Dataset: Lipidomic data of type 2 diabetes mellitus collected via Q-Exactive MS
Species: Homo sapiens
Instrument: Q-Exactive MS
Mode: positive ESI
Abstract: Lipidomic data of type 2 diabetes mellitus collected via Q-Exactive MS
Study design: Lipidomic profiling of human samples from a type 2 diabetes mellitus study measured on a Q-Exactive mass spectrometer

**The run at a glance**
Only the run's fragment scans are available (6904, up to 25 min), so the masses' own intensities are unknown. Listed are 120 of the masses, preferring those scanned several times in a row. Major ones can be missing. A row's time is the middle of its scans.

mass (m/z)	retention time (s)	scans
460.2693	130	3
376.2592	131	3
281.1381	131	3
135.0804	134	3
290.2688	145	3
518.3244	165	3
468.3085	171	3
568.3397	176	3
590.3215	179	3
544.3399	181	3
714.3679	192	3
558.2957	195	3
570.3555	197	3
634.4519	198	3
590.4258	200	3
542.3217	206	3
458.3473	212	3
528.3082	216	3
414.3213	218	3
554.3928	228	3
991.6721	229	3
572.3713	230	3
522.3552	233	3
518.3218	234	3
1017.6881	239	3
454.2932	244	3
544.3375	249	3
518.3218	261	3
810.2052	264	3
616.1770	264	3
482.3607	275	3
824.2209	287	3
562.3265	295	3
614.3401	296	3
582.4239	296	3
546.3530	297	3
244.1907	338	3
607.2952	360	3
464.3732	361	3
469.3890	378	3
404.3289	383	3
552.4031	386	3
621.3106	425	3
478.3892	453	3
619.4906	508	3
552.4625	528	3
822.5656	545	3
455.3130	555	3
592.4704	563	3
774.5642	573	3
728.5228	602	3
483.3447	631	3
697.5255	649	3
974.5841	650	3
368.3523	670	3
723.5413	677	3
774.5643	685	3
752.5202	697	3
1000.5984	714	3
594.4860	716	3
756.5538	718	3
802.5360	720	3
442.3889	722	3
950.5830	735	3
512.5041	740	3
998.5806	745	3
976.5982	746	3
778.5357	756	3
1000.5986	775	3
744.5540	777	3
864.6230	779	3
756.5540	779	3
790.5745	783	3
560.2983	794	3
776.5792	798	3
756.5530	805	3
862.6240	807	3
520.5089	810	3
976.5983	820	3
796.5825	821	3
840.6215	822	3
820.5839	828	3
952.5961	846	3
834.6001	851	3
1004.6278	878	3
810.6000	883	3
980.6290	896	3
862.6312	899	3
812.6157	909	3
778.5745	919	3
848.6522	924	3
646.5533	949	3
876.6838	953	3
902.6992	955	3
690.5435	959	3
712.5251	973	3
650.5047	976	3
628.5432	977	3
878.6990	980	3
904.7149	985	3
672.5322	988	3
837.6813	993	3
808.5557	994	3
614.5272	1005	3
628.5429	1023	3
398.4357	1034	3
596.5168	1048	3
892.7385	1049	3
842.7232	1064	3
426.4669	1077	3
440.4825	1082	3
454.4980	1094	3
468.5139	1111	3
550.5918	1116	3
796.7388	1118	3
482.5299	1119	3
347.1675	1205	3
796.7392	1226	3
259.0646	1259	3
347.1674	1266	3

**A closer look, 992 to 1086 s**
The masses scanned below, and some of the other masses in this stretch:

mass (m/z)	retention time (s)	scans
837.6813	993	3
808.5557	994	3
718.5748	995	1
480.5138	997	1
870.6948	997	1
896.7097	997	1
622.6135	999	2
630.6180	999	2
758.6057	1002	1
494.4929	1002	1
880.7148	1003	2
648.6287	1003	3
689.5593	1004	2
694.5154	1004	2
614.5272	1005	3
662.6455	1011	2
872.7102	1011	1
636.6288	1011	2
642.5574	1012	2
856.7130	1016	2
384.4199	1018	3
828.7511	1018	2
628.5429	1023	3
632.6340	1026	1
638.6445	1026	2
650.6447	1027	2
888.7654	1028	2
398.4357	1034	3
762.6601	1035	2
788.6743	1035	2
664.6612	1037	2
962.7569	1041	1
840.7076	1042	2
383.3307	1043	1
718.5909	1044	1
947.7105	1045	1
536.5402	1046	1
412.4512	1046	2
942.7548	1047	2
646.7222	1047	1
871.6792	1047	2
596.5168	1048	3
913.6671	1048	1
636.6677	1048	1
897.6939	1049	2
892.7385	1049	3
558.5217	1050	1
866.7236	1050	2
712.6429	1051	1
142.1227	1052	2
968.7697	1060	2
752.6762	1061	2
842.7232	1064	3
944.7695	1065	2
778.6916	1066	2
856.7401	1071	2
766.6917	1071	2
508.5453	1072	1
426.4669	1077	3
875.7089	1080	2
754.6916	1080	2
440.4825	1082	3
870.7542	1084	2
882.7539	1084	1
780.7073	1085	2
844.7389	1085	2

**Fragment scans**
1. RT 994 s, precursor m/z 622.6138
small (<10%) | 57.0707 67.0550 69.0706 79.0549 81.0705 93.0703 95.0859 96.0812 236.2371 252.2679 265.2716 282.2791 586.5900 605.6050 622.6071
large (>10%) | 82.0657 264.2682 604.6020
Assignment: Fragments are those of a ceramide. Mass fits Cer 18:1;O2/22:0, C40H79NO3, as [M+H]+.
Annotated peaks: 82.0657: C5H8N+; 236.2371: C16H30N+; 282.2791: C18H36NO+

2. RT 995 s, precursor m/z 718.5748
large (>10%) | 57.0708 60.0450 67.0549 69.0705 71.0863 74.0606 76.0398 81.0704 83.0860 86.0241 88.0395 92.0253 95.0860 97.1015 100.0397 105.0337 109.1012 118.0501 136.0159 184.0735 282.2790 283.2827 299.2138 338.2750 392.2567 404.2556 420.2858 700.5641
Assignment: ether phosphatidylcholine; PC O-32:1; C40H80NO7P; [M+H]+. Only the total of carbons and double bonds is known.
Annotated peaks: 57.0708: C4H9+; 60.0450: C2H6NO+; 67.0549: C5H7+; 69.0705: C5H9+; 71.0863: C5H11+; 74.0606: C3H8NO+; 76.0398: C2H6NO2+; 81.0704: C6H9+; 83.0860: C6H11+; 86.0241: C3H4NO2+; 88.0395: C3H6NO2+; 92.0253: C6H4O+•; 95.0860: C7H11+; 97.1015: C7H13+; 100.0397: C4H6NO2+; 105.0337: C7H5O+; 109.1012: C8H13+; 118.0501: C4H8NO3+; 136.0159: C3H7NO3P+; 184.0735: C5H15NO4P+; 392.2567: C19H39NO5P+; 700.5641: C40H79NO6P+

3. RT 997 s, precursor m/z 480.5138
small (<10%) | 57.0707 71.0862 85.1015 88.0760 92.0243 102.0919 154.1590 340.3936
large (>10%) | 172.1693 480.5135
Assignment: Likely formula C32H65NO ([M+H]+, ion C32H66NO+). Class: Fatty Acyls.
Annotated peaks: 57.0707: C4H9+; 71.0862: C5H11+; 85.1015: C6H13+; 88.0760: C4H10NO+; 102.0919: C5H12NO+; 154.1590: C10H20N+; 172.1693: C10H22NO+; 480.5135: precursor
Ranked candidates for C32H65NO [M+H]+: 15% CCCCCCCCCCCCCCCCCCCCCCN(C)C(=O)CCCCCCCC (in silico); 85% not listed

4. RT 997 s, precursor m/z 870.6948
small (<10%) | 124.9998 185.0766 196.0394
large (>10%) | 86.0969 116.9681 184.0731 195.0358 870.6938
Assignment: Fragments are those of a phosphatidylcholine. Mass fits PC 42:2, C50H96NO8P, as [M+H]+.
Annotated peaks: 86.0969: C5H12N+; 124.9998: C2H6O4P+; 184.0731: C5H15NO4P+; 870.6938: precursor

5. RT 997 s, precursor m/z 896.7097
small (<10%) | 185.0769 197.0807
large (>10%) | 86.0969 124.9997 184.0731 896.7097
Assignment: Fragments are those of a phosphatidylcholine. Mass fits PC 44:3, C52H98NO8P, as [M+H]+.
Annotated peaks: 86.0969: C5H12N+; 124.9997: C2H6O4P+; 184.0731: C5H15NO4P+; 896.7097: precursor

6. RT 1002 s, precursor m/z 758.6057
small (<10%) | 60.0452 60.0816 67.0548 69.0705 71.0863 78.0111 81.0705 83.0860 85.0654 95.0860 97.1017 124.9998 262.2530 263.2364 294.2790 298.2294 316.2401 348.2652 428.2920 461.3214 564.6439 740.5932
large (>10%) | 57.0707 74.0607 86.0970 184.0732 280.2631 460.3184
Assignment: Ion formula C43H85NO7P+; adduct and structure open. Class: Glycerophospholipids.
Annotated peaks: 57.0707: C4H9+; 69.0705: C5H9+; 74.0607: C3H8NO+; 81.0705: C6H9+; 85.0654: C5H9O+; 86.0970: C5H12N+; 124.9998: C2H6O4P+; 184.0732: C5H15NO4P+; 262.2530: C18H32N+

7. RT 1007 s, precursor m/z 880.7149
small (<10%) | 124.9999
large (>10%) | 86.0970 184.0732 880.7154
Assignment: [M+H]+ of PC O-44:4, C52H98NO7P (rule-based lipid annotation). Only the total of carbons and double bonds is known.
Annotated peaks: 86.0970: C5H12N+; 124.9999: C2H6O4P+; 184.0732: C5H15NO4P+; 880.7154: precursor

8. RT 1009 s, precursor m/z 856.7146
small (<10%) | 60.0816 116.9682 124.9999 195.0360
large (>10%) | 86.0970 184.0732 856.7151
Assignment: Lipid: PC O-42:2 (C50H98NO7P, [M+H]+).
Annotated peaks: 86.0970: C5H12N+; 124.9999: C2H6O4P+; 184.0732: C5H15NO4P+; 856.7151: precursor

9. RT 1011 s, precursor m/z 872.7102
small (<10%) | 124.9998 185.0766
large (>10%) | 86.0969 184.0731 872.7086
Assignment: PC 42:1, C50H98NO8P, [M+H]+; phosphatidylcholine by its class-specific fragments.
Annotated peaks: 86.0969: C5H12N+; 124.9998: C2H6O4P+; 184.0731: C5H15NO4P+; 872.7086: precursor

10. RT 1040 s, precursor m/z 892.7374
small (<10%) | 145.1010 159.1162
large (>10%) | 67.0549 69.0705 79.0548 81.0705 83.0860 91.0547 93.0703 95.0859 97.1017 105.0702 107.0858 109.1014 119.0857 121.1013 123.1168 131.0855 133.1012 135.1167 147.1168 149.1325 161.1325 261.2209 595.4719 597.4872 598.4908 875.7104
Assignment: Lipid: TG 54:8 (C57H94O6, [M+NH4]+).
Annotated peaks: 67.0549: C5H7+; 69.0705: C5H9+; 79.0548: C6H7+; 81.0705: C6H9+; 83.0860: C6H11+; 91.0547: C7H7+; 93.0703: C7H9+; 95.0859: C7H11+; 97.1017: C7H13+; 105.0702: C8H9+; 107.0858: C8H11+; 109.1014: C8H13+; 119.0857: C9H11+; 121.1013: C9H13+; 123.1168: C9H15+; 131.0855: C10H11+; 133.1012: C10H13+; 135.1167: C10H15+; 145.1010: C11H13+; 147.1168: C11H15+; 149.1325: C11H17+; 161.1325: C12H17+

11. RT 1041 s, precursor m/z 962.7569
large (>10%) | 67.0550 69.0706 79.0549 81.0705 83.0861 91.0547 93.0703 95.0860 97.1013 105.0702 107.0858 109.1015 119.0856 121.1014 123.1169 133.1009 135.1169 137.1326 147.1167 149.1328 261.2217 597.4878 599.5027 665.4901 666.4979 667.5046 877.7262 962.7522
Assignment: C61H101FNO6+ fits the precursor's mass; [M+NH4]+ of C61H97FO6. Structure not assigned.
Annotated peaks: 67.0550: C5H7+; 69.0706: C5H9+; 81.0705: C6H9+; 83.0861: C6H11+; 95.0860: C7H11+; 97.1013: C7H13+; 105.0702: C8H9+; 107.0858: C8H11+; 109.1015: C8H13+; 119.0856: C9H11+; 121.1014: C9H13+; 123.1169: C9H15+; 133.1009: C10H13+; 135.1169: C10H15+; 137.1326: C10H17+; 147.1167: C11H15+; 149.1328: C11H17+; 261.2217: C18H29O+; 597.4878: C39H65O4+

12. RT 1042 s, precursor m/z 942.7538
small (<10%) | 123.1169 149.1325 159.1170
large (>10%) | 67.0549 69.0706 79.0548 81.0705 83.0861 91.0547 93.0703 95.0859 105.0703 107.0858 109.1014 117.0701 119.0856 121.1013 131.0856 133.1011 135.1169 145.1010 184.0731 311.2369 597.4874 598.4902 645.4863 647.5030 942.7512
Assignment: Level 3: TG 58:11 | C61H96O6 | [M+NH4]+.
Annotated peaks: 67.0549: C5H7+; 69.0706: C5H9+; 79.0548: C6H7+; 81.0705: C6H9+; 83.0861: C6H11+; 91.0547: C7H7+; 93.0703: C7H9+; 95.0859: C7H11+; 105.0703: C8H9+; 107.0858: C8H11+; 109.1014: C8H13+; 117.0701: C9H9+; 119.0856: C9H11+; 121.1013: C9H13+; 123.1169: C9H15+; 131.0856: C10H11+; 133.1011: C10H13+; 135.1169: C10H15+; 145.1010: C11H13+; 149.1325: C11H17+; 159.1170: C12H15+; 311.2369: C22H31O+; 942.7512: precursor

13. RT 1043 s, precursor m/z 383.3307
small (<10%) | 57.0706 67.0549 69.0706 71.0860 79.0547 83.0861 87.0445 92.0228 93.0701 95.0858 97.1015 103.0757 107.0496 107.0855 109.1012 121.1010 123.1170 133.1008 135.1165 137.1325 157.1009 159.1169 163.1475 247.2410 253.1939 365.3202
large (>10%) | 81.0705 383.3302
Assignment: [M+H]+ of C27H42O; a weak lead is 3,5-cholestadien-7-one, CC(C)CCCC(C)C1CCC2C3C(=O)C=C4C=CCCC4(C)C3CCC12C or something close to it. Class: Steroids and steroid derivatives.
Annotated peaks: 57.0706: C4H9+; 67.0549: C5H7+; 69.0706: C5H9+; 71.0860: C5H11+; 79.0547: C6H7+; 81.0705: C6H9+; 83.0861: C6H11+; 93.0701: C7H9+; 95.0858: C7H11+; 97.1015: C7H13+; 107.0496: C7H7O+; 107.0855: C8H11+; 109.1012: C8H13+; 121.1010: C9H13+; 123.1170: C9H15+; 133.1008: C10H13+; 135.1165: C10H15+; 157.1009: C12H13+; 365.3202: C27H41+; 383.3302: precursor
Ranked candidates for C27H42O [M+H]+: 41% 3,5-cholestadien-7-one, CC(C)CCCC(C)C1CCC2C3C(=O)C=C4C=CCCC4(C)C3CCC12C; 20% CC(C)CCCC(C)C1CCC2C3=CC=C4CC(=O)CCC4(C)C3CCC21C; 6% CC(C)CCCC(C)C1CCC2C3=CC(=O)C4CC=CCC4(C)C3CCC21C; 33% not listed

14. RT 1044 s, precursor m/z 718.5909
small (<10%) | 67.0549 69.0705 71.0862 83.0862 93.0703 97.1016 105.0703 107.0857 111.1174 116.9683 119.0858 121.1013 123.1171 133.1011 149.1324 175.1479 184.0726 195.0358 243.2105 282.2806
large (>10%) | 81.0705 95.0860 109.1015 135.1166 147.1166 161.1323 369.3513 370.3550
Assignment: By mass alone: 149.1324 C11H17+, 133.1011 C10H13+, 121.1013 C9H13+, 119.0858 C9H11+, 109.1015 C8H13+, 107.0857 C8H11+, 97.1016 C7H13+, 95.0860 C7H11+, 93.0703 C7H9+, 83.0862 C6H11+, 81.0705 C6H9+, 71.0862 C5H11+, 69.0705 C5H9+, 67.0549 C5H7+. No confident formula. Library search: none.

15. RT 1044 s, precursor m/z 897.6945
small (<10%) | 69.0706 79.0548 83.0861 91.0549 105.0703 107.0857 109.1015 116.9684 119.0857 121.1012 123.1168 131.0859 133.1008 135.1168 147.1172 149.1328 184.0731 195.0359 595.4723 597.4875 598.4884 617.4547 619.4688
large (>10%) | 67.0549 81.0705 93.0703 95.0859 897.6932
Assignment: Elutes with scan 10, and the two masses fit one molecule, C57H94O6, as [M+NH4]+ there and [M+Na]+ here. So this ion is probably C57H94NaO6+.
Annotated peaks: 67.0549: C5H7+; 69.0706: C5H9+; 79.0548: C6H7+; 81.0705: C6H9+; 83.0861: C6H11+; 91.0549: C7H7+; 93.0703: C7H9+; 95.0859: C7H11+; 105.0703: C8H9+; 107.0857: C8H11+; 109.1015: C8H13+; 119.0857: C9H11+; 121.1012: C9H13+; 123.1168: C9H15+; 131.0859: C10H11+; 133.1008: C10H13+; 135.1168: C10H15+; 147.1172: C11H15+; 149.1328: C11H17+; 597.4875: C37H66NaO4+; 617.4547: C39H62NaO4+; 897.6932: precursor

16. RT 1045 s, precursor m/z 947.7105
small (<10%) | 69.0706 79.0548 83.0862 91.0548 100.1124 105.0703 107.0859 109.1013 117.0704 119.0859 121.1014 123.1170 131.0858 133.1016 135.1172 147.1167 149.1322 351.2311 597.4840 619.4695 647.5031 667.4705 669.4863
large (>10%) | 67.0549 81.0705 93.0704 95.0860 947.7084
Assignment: Elutes with scan 12, and together they fit one molecule, C61H96O6, as [M+NH4]+ there and [M+Na]+ here. The ion is then C61H96NaO6+.
Annotated peaks: 67.0549: C5H7+; 69.0706: C5H9+; 79.0548: C6H7+; 81.0705: C6H9+; 83.0862: C6H11+; 91.0548: C7H7+; 93.0704: C7H9+; 95.0860: C7H11+; 105.0703: C8H9+; 107.0859: C8H11+; 109.1013: C8H13+; 117.0704: C9H9+; 119.0859: C9H11+; 121.1014: C9H13+; 123.1170: C9H15+; 131.0858: C10H11+; 133.1016: C10H13+; 135.1172: C10H15+; 147.1167: C11H15+; 149.1322: C11H17+; 351.2311: C22H32NaO2+; 619.4695: C39H64NaO4+; 647.5031: C41H68NaO4+; 667.4705: C43H64NaO4+; 669.4863: C43H66NaO4+; 947.7084: precursor

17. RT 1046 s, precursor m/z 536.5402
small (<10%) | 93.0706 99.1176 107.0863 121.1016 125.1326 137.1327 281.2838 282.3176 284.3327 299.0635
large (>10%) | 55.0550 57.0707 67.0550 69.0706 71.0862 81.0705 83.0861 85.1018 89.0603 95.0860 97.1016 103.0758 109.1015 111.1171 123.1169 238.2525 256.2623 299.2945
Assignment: Ion formula probably C35H70NO2+.
Annotated peaks: 55.0550: C4H7+; 57.0707: C4H9+; 67.0550: C5H7+; 69.0706: C5H9+; 71.0862: C5H11+; 81.0705: C6H9+; 83.0861: C6H11+; 85.1018: C6H13+; 93.0706: C7H9+; 95.0860: C7H11+; 97.1016: C7H13+; 103.0758: C5H11O2+; 109.1015: C8H13+; 111.1171: C8H15+; 121.1016: C9H13+; 123.1169: C9H15+; 137.1327: C10H17+; 284.3327: C19H42N+; 299.2945: C19H39O2+

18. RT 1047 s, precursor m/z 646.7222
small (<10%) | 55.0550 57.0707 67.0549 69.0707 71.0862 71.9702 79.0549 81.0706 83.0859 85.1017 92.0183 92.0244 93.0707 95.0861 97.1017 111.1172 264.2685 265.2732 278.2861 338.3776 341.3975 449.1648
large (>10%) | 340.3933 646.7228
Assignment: By mass alone: 97.1017 C7H13+, 95.0861 C7H11+, 92.0244 C4H2N3+, 85.1017 C6H13+, 83.0859 C6H11+, 71.0862 C5H11+, 67.0549 C5H7+. No confident formula. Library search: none.

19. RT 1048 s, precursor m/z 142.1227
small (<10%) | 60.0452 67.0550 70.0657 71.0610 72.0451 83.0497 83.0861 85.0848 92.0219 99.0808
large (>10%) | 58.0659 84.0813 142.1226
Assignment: Likely formula C8H15NO ([M+H]+, ion C8H16NO+).
Annotated peaks: 58.0659: C3H8N+; 72.0451: C3H6NO+; 84.0813: C5H10N+; 142.1226: precursor

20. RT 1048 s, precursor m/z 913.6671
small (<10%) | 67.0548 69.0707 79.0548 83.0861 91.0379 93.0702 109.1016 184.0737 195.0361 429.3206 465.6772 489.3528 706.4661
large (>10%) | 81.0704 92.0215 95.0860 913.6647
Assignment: Appears at about the same time as scan 10, and together they fit one molecule, C57H94O6, as [M+NH4]+ there and [M+K]+ here. From this scan alone: By mass alone: 109.1016 C8H13+, 95.0860 C7H11+, 93.0702 C7H9+, 83.0861 C6H11+, 81.0704 C6H9+, 79.0548 C6H7+, 67.0548 C5H7+. No confident formula. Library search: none.

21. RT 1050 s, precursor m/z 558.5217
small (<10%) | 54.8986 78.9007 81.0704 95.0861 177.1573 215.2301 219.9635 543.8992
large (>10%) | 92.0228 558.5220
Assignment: By mass alone: 95.0861 C7H11+, 81.0704 C6H9+. No confident formula. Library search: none.

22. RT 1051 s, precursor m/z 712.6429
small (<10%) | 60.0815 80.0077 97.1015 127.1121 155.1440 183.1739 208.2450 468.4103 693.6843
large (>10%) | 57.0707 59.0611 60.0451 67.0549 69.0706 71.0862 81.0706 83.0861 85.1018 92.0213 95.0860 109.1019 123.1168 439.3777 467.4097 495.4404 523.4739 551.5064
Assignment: Ion formula C43H86NO6+; adduct and structure open. Class: Glycerolipids.
Annotated peaks: 57.0707: C4H9+; 67.0549: C5H7+; 69.0706: C5H9+; 71.0862: C5H11+; 81.0706: C6H9+; 83.0861: C6H11+; 85.1018: C6H13+; 95.0860: C7H11+; 97.1015: C7H13+; 109.1019: C8H13+; 123.1168: C9H15+; 127.1121: C8H15O+; 155.1440: C10H19O+; 467.4097: C29H55O4+; 523.4739: C33H63O4+; 551.5064: C35H67O4+

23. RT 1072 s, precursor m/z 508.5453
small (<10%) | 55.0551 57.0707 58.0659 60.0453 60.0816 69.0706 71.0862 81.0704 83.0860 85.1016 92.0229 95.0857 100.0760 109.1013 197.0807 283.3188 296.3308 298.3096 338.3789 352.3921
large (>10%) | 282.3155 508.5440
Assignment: Ion formula C34H70NO+; adduct and structure open.
Annotated peaks: 57.0707: C4H9+; 58.0659: C3H8N+; 60.0453: C2H6NO+; 60.0816: C3H10N+; 69.0706: C5H9+; 71.0862: C5H11+; 81.0704: C6H9+; 83.0860: C6H11+; 85.1016: C6H13+; 95.0857: C7H11+; 100.0760: C5H10NO+; 109.1013: C8H13+; 282.3155: C19H40N+; 338.3789: C23H48N+; 508.5440: precursor

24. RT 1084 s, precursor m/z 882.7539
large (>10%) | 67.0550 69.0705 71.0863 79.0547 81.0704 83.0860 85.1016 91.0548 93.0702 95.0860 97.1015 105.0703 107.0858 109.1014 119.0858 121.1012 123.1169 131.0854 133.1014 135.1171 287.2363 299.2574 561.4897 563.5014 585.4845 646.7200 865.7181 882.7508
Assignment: Ion formula probably C56H100NO6+.
Annotated peaks: 67.0550: C5H7+; 69.0705: C5H9+; 71.0863: C5H11+; 79.0547: C6H7+; 81.0704: C6H9+; 83.0860: C6H11+; 85.1016: C6H13+; 91.0548: C7H7+; 93.0702: C7H9+; 95.0860: C7H11+; 97.1015: C7H13+; 105.0703: C8H9+; 107.0858: C8H11+; 109.1014: C8H13+; 119.0858: C9H11+; 121.1012: C9H13+; 123.1169: C9H15+; 131.0854: C10H11+; 133.1014: C10H13+; 135.1171: C10H15+; 561.4897: C36H65O4+; 882.7508: precursor

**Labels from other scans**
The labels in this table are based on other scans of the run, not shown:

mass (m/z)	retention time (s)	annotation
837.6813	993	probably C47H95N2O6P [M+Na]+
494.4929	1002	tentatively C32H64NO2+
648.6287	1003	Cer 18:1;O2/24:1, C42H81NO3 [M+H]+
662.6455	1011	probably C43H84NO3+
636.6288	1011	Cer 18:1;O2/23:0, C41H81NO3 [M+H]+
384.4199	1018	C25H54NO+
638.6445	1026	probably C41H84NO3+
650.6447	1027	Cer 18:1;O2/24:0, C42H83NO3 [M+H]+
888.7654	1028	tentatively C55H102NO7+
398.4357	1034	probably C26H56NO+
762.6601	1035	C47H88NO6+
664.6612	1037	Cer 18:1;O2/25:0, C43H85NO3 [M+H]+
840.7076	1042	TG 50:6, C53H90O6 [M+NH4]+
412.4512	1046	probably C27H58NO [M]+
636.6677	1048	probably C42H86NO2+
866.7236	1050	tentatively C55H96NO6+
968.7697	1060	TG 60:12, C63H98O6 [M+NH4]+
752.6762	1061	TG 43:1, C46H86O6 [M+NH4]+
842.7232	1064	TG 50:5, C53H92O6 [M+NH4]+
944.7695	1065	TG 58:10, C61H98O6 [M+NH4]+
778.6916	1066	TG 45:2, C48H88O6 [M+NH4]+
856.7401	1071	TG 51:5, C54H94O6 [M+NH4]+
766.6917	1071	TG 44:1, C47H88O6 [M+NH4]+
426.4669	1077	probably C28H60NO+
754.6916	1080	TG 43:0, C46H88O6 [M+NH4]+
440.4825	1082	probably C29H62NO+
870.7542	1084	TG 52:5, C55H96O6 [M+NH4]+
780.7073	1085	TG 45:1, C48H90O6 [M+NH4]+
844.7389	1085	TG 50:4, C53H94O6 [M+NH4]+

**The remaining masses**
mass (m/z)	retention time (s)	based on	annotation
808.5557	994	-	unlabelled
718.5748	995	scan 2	PC O-32:1, C40H80NO7P [M+H]+
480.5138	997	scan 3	probably C32H65NO [M+H]+
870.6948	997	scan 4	PC 42:2, C50H96NO8P [M+H]+
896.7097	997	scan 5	PC 44:3, C52H98NO8P [M+H]+
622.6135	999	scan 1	Cer 18:1;O2/22:0, C40H79NO3 [M+H]+
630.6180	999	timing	probably [M+H-H2O]+ of the molecule that gives 648.6287 (Cer 18:1;O2/24:1)
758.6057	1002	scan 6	C43H85NO7P+
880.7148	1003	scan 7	PC O-44:4, C52H98NO7P [M+H]+
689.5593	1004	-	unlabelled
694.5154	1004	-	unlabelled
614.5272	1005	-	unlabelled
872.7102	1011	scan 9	PC 42:1, C50H98NO8P [M+H]+
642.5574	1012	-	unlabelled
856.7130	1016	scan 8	PC O-42:2, C50H98NO7P [M+H]+
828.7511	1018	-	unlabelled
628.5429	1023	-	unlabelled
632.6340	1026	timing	probably [M+H-H2O]+ of the molecule that gives 650.6447 (Cer 18:1;O2/24:0)
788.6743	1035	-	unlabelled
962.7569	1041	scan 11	probably C61H97FO6 [M+NH4]+
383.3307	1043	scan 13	tentatively 3,5-cholestadien-7-one or an isomer, C27H42O [M+H]+
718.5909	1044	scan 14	unlabelled
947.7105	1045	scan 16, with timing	probably [M+Na]+ of the molecule that gives 942.7548 (TG 58:11)
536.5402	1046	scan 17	tentatively C35H70NO2+
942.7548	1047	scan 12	TG 58:11, C61H96O6 [M+NH4]+
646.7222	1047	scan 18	unlabelled
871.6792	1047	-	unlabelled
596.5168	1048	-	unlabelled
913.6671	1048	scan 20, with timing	probably [M+K]+ of the molecule that gives 892.7385 (TG 54:8)
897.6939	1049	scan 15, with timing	probably [M+Na]+ of the molecule that gives 892.7385 (TG 54:8)
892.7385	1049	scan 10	TG 54:8, C57H94O6 [M+NH4]+
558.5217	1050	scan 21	unlabelled
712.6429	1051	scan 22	C43H86NO6+
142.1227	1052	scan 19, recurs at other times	probably C8H15NO [M+H]+ (perhaps background, or a peak's tail)
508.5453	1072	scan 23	C34H70NO+
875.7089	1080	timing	probably [M+Na]+ of the molecule that gives 870.7542 (TG 52:5)
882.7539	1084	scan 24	tentatively C56H100NO6+

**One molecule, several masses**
- At 1003 s, 2 masses probably come from one molecule, Cer 18:1;O2/24:1 (C42H81NO3): 648.6287 [M+H]+ and 630.6180 [M+H-H2O]+.
- At 1027 s, 2 masses probably come from one molecule, Cer 18:1;O2/24:0 (C42H83NO3): 650.6447 [M+H]+ and 632.6340 [M+H-H2O]+.
- At 1047 s, 2 masses probably come from one molecule, TG 58:11 (C61H96O6): 942.7548 [M+NH4]+ and 947.7105 [M+Na]+.
- At 1049 s, 3 masses probably come from one molecule, TG 54:8 (C57H94O6): 892.7385 [M+NH4]+, 897.6939 [M+Na]+ and 913.6671 [M+K]+.
- At 1084 s, 2 masses probably come from one molecule, TG 52:5 (C55H96O6): 870.7542 [M+NH4]+ and 875.7089 [M+Na]+.